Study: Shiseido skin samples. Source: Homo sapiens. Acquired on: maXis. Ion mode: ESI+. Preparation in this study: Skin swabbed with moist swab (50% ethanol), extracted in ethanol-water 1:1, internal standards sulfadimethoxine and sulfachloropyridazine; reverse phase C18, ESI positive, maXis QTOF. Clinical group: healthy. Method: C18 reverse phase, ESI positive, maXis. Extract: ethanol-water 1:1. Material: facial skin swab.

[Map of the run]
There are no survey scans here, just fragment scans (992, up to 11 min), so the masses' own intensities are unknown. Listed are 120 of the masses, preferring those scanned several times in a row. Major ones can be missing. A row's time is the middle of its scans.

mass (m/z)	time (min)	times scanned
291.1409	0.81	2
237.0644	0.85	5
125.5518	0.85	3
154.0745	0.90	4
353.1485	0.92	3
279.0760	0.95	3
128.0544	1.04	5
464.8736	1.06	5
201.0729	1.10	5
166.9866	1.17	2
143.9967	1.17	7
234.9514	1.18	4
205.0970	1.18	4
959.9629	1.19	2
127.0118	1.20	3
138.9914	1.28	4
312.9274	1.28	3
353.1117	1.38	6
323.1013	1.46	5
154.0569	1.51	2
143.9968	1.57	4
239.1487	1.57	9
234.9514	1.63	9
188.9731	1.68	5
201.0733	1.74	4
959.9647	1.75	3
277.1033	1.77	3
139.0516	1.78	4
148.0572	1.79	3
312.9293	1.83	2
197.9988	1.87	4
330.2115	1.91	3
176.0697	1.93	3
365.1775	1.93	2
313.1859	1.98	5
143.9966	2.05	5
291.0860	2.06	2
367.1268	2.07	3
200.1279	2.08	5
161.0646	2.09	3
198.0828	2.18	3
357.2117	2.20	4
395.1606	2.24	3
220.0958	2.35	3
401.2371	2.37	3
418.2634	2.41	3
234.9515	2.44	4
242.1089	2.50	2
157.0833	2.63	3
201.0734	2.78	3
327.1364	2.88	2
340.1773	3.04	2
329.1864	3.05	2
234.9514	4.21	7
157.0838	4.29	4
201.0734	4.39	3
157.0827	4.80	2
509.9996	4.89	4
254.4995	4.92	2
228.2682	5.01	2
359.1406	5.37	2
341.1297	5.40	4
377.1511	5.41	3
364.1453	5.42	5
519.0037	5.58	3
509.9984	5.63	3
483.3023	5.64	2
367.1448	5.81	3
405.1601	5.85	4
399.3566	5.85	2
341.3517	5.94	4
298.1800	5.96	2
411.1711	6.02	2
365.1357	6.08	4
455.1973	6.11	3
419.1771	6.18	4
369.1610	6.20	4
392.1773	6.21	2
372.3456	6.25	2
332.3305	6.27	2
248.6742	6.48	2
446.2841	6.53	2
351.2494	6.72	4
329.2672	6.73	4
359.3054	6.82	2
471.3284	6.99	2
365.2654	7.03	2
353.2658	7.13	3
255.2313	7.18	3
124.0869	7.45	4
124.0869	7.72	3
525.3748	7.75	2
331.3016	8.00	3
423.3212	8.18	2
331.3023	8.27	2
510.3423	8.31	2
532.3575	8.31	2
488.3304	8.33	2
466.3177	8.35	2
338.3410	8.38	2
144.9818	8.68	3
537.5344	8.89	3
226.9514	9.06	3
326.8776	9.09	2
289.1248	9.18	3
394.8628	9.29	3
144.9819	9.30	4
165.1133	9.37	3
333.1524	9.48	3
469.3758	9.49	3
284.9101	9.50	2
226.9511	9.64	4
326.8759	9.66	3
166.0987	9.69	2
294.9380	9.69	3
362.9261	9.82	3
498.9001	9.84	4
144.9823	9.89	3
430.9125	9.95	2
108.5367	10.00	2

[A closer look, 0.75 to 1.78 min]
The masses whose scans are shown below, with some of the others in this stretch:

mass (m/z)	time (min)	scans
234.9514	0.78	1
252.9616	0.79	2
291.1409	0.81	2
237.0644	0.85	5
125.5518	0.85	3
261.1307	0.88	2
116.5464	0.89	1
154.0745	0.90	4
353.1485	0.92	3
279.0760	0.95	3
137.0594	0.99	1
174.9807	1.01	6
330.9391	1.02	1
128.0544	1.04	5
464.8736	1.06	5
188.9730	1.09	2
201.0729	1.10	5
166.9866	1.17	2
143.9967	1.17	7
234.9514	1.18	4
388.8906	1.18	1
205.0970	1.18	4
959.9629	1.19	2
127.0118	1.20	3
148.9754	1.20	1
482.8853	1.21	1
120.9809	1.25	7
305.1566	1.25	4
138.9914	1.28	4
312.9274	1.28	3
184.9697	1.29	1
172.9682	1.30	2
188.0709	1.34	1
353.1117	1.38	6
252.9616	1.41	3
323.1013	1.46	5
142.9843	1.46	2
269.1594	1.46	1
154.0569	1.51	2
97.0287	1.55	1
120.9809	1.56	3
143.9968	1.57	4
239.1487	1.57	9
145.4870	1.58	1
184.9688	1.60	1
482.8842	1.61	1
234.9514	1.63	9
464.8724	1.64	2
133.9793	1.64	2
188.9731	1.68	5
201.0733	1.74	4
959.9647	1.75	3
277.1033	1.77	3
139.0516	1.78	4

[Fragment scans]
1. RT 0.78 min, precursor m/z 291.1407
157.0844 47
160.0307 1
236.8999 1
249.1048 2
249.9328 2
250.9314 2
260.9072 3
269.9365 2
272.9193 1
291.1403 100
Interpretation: Ion formula probably C11H24NaO7+. This ion alone may not settle the call. Estimated probability 0.73.

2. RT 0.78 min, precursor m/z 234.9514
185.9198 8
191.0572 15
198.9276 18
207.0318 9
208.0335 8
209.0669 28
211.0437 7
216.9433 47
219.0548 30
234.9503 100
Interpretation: Likely inorganic or metal-containing ion. A better scan would help confirm this. Estimated probability 0.78.

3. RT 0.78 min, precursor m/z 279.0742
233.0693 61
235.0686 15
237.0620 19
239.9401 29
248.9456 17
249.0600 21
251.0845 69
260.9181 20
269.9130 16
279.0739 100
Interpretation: Ion formula probably C16H11N2O3+. A better scan would help confirm this.

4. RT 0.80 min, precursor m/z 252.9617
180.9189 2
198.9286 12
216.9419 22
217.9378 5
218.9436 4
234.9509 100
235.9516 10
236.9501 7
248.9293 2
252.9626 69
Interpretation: Likely inorganic or metal-containing ion. Estimated probability 0.80.

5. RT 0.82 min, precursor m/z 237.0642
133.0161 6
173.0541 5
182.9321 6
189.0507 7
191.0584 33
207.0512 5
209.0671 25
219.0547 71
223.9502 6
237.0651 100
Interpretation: Likely formula C14H8N2O2 ([M+H]+, ion C14H9N2O2+). A better scan would help confirm this. Estimated probability 0.83.
Fragment ions:
237.0651 = C14H9N2O2+ (precursor)
191.0584 = C13H7N2+
Chance of each structure for C14H8N2O2 [M+H]+:
0.22 O=c1[nH]c2cc3c4c(cccc4c2[nH]c1=O)C=C3
0.09 O=c1ccc2nc(O)cc3c4ccccc4n1c23
0.07 O=c1cccc(C#CC#Cc2cccc(=O)[nH]2)[nH]1
0.62 something else

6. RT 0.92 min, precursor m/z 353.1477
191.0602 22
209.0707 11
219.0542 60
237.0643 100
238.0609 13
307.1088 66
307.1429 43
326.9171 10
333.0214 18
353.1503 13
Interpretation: Likely metal adduct ion. Estimated probability 0.53.

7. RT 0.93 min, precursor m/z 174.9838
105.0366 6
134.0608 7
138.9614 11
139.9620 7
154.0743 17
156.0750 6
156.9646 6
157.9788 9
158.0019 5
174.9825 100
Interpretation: Likely inorganic or metal-containing ion. A better scan would help confirm this. Estimated probability 0.57.

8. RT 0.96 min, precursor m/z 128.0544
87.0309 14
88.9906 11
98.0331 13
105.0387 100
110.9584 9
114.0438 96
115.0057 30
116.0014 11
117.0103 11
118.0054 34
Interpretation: Ion formula probably C6H10NS+. A better scan would help confirm this. Much of the strong signal is not assigned to this ion.

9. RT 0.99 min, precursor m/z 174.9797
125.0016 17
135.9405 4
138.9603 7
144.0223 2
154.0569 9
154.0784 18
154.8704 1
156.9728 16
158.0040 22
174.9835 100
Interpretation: Likely inorganic or metal-containing ion. A better scan would help confirm this. Estimated probability 0.62.

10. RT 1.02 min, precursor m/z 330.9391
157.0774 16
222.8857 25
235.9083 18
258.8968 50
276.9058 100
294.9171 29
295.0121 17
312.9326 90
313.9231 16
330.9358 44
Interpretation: Neutral losses: 2 H2O to 294.9171, 3 H2O to 276.9058.

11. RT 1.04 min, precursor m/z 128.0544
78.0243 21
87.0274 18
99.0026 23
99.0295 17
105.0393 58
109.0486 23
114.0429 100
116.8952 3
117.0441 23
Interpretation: Ion formula probably C6H10NS+. A better scan would help confirm this. Much of the strong signal is not assigned to this ion.

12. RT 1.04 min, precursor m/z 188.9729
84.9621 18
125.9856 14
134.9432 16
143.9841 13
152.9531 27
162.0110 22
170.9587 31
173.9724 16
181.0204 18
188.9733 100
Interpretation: Likely inorganic or metal-containing ion. A better scan would help confirm this. Estimated probability 0.74.

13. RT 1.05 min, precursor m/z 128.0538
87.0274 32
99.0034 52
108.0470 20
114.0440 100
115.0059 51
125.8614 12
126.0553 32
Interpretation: Ion formula probably C6H10NS+. A better scan would help confirm this. Much of the strong signal is not assigned to this ion.

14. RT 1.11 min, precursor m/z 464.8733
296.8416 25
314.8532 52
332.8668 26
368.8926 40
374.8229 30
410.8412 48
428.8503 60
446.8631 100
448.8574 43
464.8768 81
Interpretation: Neutral losses: H2O to 446.8631, 2 H2O to 428.8503, 3 H2O to 410.8412.

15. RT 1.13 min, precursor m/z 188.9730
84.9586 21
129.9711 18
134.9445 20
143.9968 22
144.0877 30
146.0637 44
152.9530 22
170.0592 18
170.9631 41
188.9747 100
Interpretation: Likely inorganic or metal-containing ion. A better scan would help confirm this. Estimated probability 0.76.

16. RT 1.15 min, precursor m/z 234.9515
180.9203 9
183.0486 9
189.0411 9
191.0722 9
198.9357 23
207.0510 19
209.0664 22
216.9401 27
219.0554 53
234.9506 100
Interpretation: Likely inorganic or metal-containing ion. A better scan would help confirm this. Estimated probability 0.77.

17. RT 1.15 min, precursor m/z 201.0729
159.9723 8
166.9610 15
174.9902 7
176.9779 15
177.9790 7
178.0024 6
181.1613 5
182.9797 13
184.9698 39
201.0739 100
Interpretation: Likely inorganic or metal-containing ion. Estimated probability 0.80.

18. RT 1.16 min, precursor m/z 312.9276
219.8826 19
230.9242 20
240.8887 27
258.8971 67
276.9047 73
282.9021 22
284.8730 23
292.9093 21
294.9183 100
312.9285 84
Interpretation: Neutral losses: H2O to 294.9183, 2 H2O to 276.9047, 3 H2O to 258.8971.

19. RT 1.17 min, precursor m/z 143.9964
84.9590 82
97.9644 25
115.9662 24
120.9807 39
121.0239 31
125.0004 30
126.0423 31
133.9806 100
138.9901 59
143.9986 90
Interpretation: Likely inorganic or metal-containing ion. A better scan would help confirm this. Estimated probability 0.77.

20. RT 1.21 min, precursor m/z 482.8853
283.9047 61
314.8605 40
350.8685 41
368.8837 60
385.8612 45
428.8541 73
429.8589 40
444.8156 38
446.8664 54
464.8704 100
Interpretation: Neutral losses: 2 H2O to 446.8664, 3 H2O to 428.8541.

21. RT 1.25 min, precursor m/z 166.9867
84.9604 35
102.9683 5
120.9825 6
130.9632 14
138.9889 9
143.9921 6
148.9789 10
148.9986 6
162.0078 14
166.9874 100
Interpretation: Likely inorganic or metal-containing ion. Estimated probability 0.80.

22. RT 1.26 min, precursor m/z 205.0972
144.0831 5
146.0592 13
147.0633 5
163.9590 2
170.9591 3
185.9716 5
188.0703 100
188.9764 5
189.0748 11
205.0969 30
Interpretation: Likely Tryptophan, NC(Cc1c[nH]c2ccccc12)C(=O)O (C11H12N2O2, [M+H]+). A better scan would help confirm this. Estimated probability 0.72.
Fragment ions:
205.0969 = C11H13N2O2+ (precursor)
188.0703 = C11H10NO2+
146.0592 = C9H8NO+
Chance of each structure for C11H12N2O2 [M+H]+:
0.72 Tryptophan, NC(Cc1c[nH]c2ccccc12)C(=O)O
0.28 something else

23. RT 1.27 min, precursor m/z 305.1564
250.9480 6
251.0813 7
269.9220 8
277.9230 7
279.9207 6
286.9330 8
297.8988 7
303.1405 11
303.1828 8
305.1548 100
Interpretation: Ion formula probably C12H26NaO7+. This ion alone may not settle the call.

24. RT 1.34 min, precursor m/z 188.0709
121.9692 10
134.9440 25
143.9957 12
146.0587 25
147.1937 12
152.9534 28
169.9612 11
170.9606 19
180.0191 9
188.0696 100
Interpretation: The ion is C11H10NO2+. A better scan would help confirm this.

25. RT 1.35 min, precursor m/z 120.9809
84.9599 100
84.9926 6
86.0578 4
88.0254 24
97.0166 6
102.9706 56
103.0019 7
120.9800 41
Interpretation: Neutral losses: H2O to 102.9706, 2 H2O to 84.9599.

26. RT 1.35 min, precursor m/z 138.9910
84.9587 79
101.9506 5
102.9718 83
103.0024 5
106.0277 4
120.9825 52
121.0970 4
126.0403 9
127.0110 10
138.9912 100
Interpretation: Reads as calcium adduct ion (CaCH7O5+). Estimated probability 0.79.

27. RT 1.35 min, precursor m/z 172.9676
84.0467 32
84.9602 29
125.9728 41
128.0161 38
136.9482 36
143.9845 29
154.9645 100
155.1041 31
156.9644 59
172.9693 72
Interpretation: Likely inorganic or metal-containing ion. A better scan would help confirm this. Estimated probability 0.72.

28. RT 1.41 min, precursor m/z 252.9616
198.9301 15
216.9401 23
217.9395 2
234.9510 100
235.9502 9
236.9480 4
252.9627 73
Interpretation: Likely inorganic or metal-containing ion. Estimated probability 0.80.

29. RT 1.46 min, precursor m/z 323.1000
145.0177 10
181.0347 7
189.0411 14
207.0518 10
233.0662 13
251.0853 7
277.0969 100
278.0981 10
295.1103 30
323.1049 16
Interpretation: Ion formula probably C18H15N2O4+. A better scan would help confirm this. Estimated probability 0.65.
Fragment ions:
323.1049 = C18H15N2O4+ (precursor)
295.1103 = C17H15N2O3+
277.0969 = C17H13N2O2+

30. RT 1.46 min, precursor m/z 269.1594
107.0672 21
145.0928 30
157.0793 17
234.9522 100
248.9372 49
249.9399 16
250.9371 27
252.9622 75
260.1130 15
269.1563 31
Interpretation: Ion formula probably C11H25O7+. A better scan would help confirm this. Much of the strong signal is not assigned to this ion.

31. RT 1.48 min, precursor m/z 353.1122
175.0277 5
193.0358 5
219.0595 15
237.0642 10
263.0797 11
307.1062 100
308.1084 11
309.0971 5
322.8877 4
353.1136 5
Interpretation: Ion formula probably C19H17N2O5+. A better scan would help confirm this. Estimated probability 0.73.
Fragment ions:
353.1136 = C19H17N2O5+ (precursor)
307.1062 = C18H15N2O3+
263.0797 = C16H11N2O2+
237.0642 = C14H9N2O2+

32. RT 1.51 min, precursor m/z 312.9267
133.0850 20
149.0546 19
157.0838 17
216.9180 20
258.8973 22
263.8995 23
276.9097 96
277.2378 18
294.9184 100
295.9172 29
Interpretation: Neutral losses: H2O to 294.9184, 3 H2O to 258.8973.

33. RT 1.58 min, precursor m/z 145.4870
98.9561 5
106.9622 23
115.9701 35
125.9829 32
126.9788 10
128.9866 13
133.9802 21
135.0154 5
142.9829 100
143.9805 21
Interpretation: Likely inorganic or metal-containing ion. A better scan would help confirm this. Estimated probability 0.74.

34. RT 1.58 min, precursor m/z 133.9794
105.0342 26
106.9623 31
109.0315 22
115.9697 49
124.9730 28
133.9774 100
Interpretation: Likely inorganic or metal-containing ion. A better scan would help confirm this. Estimated probability 0.75.

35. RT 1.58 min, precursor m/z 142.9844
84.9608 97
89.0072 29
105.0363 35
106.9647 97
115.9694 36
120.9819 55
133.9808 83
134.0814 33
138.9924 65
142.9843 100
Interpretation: Likely inorganic or metal-containing ion. Estimated probability 0.80.

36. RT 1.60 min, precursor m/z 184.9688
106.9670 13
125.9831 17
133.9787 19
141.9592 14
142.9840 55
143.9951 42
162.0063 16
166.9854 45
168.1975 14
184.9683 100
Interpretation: Likely inorganic or metal-containing ion. A better scan would help confirm this. Estimated probability 0.76.

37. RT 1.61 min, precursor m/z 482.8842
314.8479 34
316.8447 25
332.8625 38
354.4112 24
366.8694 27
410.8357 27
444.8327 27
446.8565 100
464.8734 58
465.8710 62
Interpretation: Neutral losses: H2O to 464.8734.

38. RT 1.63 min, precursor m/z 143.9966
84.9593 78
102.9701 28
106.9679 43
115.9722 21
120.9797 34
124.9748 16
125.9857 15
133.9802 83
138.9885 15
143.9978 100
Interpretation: Likely inorganic or metal-containing ion. Estimated probability 0.80.

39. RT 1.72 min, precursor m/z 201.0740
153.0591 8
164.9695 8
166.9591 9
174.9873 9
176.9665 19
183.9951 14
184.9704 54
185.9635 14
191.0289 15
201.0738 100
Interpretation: Likely inorganic or metal-containing ion. A better scan would help confirm this. Estimated probability 0.78.

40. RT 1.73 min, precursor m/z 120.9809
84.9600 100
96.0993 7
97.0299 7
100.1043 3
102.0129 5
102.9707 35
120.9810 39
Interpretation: Neutral losses: H2O to 102.9707, 2 H2O to 84.9600.

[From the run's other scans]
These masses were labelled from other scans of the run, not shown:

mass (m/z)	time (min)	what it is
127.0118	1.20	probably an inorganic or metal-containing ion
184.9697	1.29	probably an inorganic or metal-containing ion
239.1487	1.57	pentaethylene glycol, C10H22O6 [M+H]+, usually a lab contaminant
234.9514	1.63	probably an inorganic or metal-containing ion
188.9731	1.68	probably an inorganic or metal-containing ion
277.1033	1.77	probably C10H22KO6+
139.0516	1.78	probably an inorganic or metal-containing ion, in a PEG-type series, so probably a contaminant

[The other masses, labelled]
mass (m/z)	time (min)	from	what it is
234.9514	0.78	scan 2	probably an inorganic or metal-containing ion
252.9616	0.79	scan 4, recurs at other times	probably an inorganic or metal-containing ion (perhaps background, or a peak's tail)
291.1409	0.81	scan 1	tentatively C11H24NaO7+
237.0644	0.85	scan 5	probably C14H8N2O2 [M+H]+
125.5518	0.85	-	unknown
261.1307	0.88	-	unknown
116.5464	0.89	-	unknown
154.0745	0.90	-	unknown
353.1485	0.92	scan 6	probably a metal adduct ion
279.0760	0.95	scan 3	tentatively C16H11N2O3+
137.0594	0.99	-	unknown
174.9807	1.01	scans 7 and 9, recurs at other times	probably an inorganic or metal-containing ion (perhaps background, or a peak's tail)
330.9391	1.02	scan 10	unknown
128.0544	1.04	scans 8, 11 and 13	tentatively C6H10NS+ (the spectrum may be mixed)
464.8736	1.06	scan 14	unknown
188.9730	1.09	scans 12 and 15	probably an inorganic or metal-containing ion
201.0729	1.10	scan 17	probably an inorganic or metal-containing ion
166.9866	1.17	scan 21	probably an inorganic or metal-containing ion
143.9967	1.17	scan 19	probably an inorganic or metal-containing ion
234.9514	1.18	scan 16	probably an inorganic or metal-containing ion
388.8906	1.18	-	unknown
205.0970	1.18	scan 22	likely Tryptophan, C11H12N2O2 [M+H]+
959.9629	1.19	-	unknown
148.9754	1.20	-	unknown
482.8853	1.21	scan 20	unknown
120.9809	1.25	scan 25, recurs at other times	unknown (perhaps background, or a peak's tail)
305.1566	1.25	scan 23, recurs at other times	tentatively C12H26NaO7+ (perhaps background, or a peak's tail)
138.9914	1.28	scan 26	probably a calcium adduct ion
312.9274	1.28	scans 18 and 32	unknown
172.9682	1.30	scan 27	probably an inorganic or metal-containing ion
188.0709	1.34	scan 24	probably C11H10NO2+
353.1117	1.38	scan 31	tentatively C19H17N2O5+
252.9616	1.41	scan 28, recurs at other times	probably an inorganic or metal-containing ion (perhaps background, or a peak's tail)
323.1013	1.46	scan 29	tentatively C18H15N2O4+
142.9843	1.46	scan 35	probably an inorganic or metal-containing ion
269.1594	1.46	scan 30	tentatively C11H25O7+ (the spectrum may be mixed)
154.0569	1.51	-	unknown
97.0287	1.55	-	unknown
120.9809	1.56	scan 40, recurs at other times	unknown (perhaps background, or a peak's tail)
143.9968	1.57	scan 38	probably an inorganic or metal-containing ion
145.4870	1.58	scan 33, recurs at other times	probably an inorganic or metal-containing ion (perhaps background, or a peak's tail)
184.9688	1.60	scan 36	probably an inorganic or metal-containing ion
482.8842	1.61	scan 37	unknown
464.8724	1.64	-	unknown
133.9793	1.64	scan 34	probably an inorganic or metal-containing ion
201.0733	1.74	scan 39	probably an inorganic or metal-containing ion
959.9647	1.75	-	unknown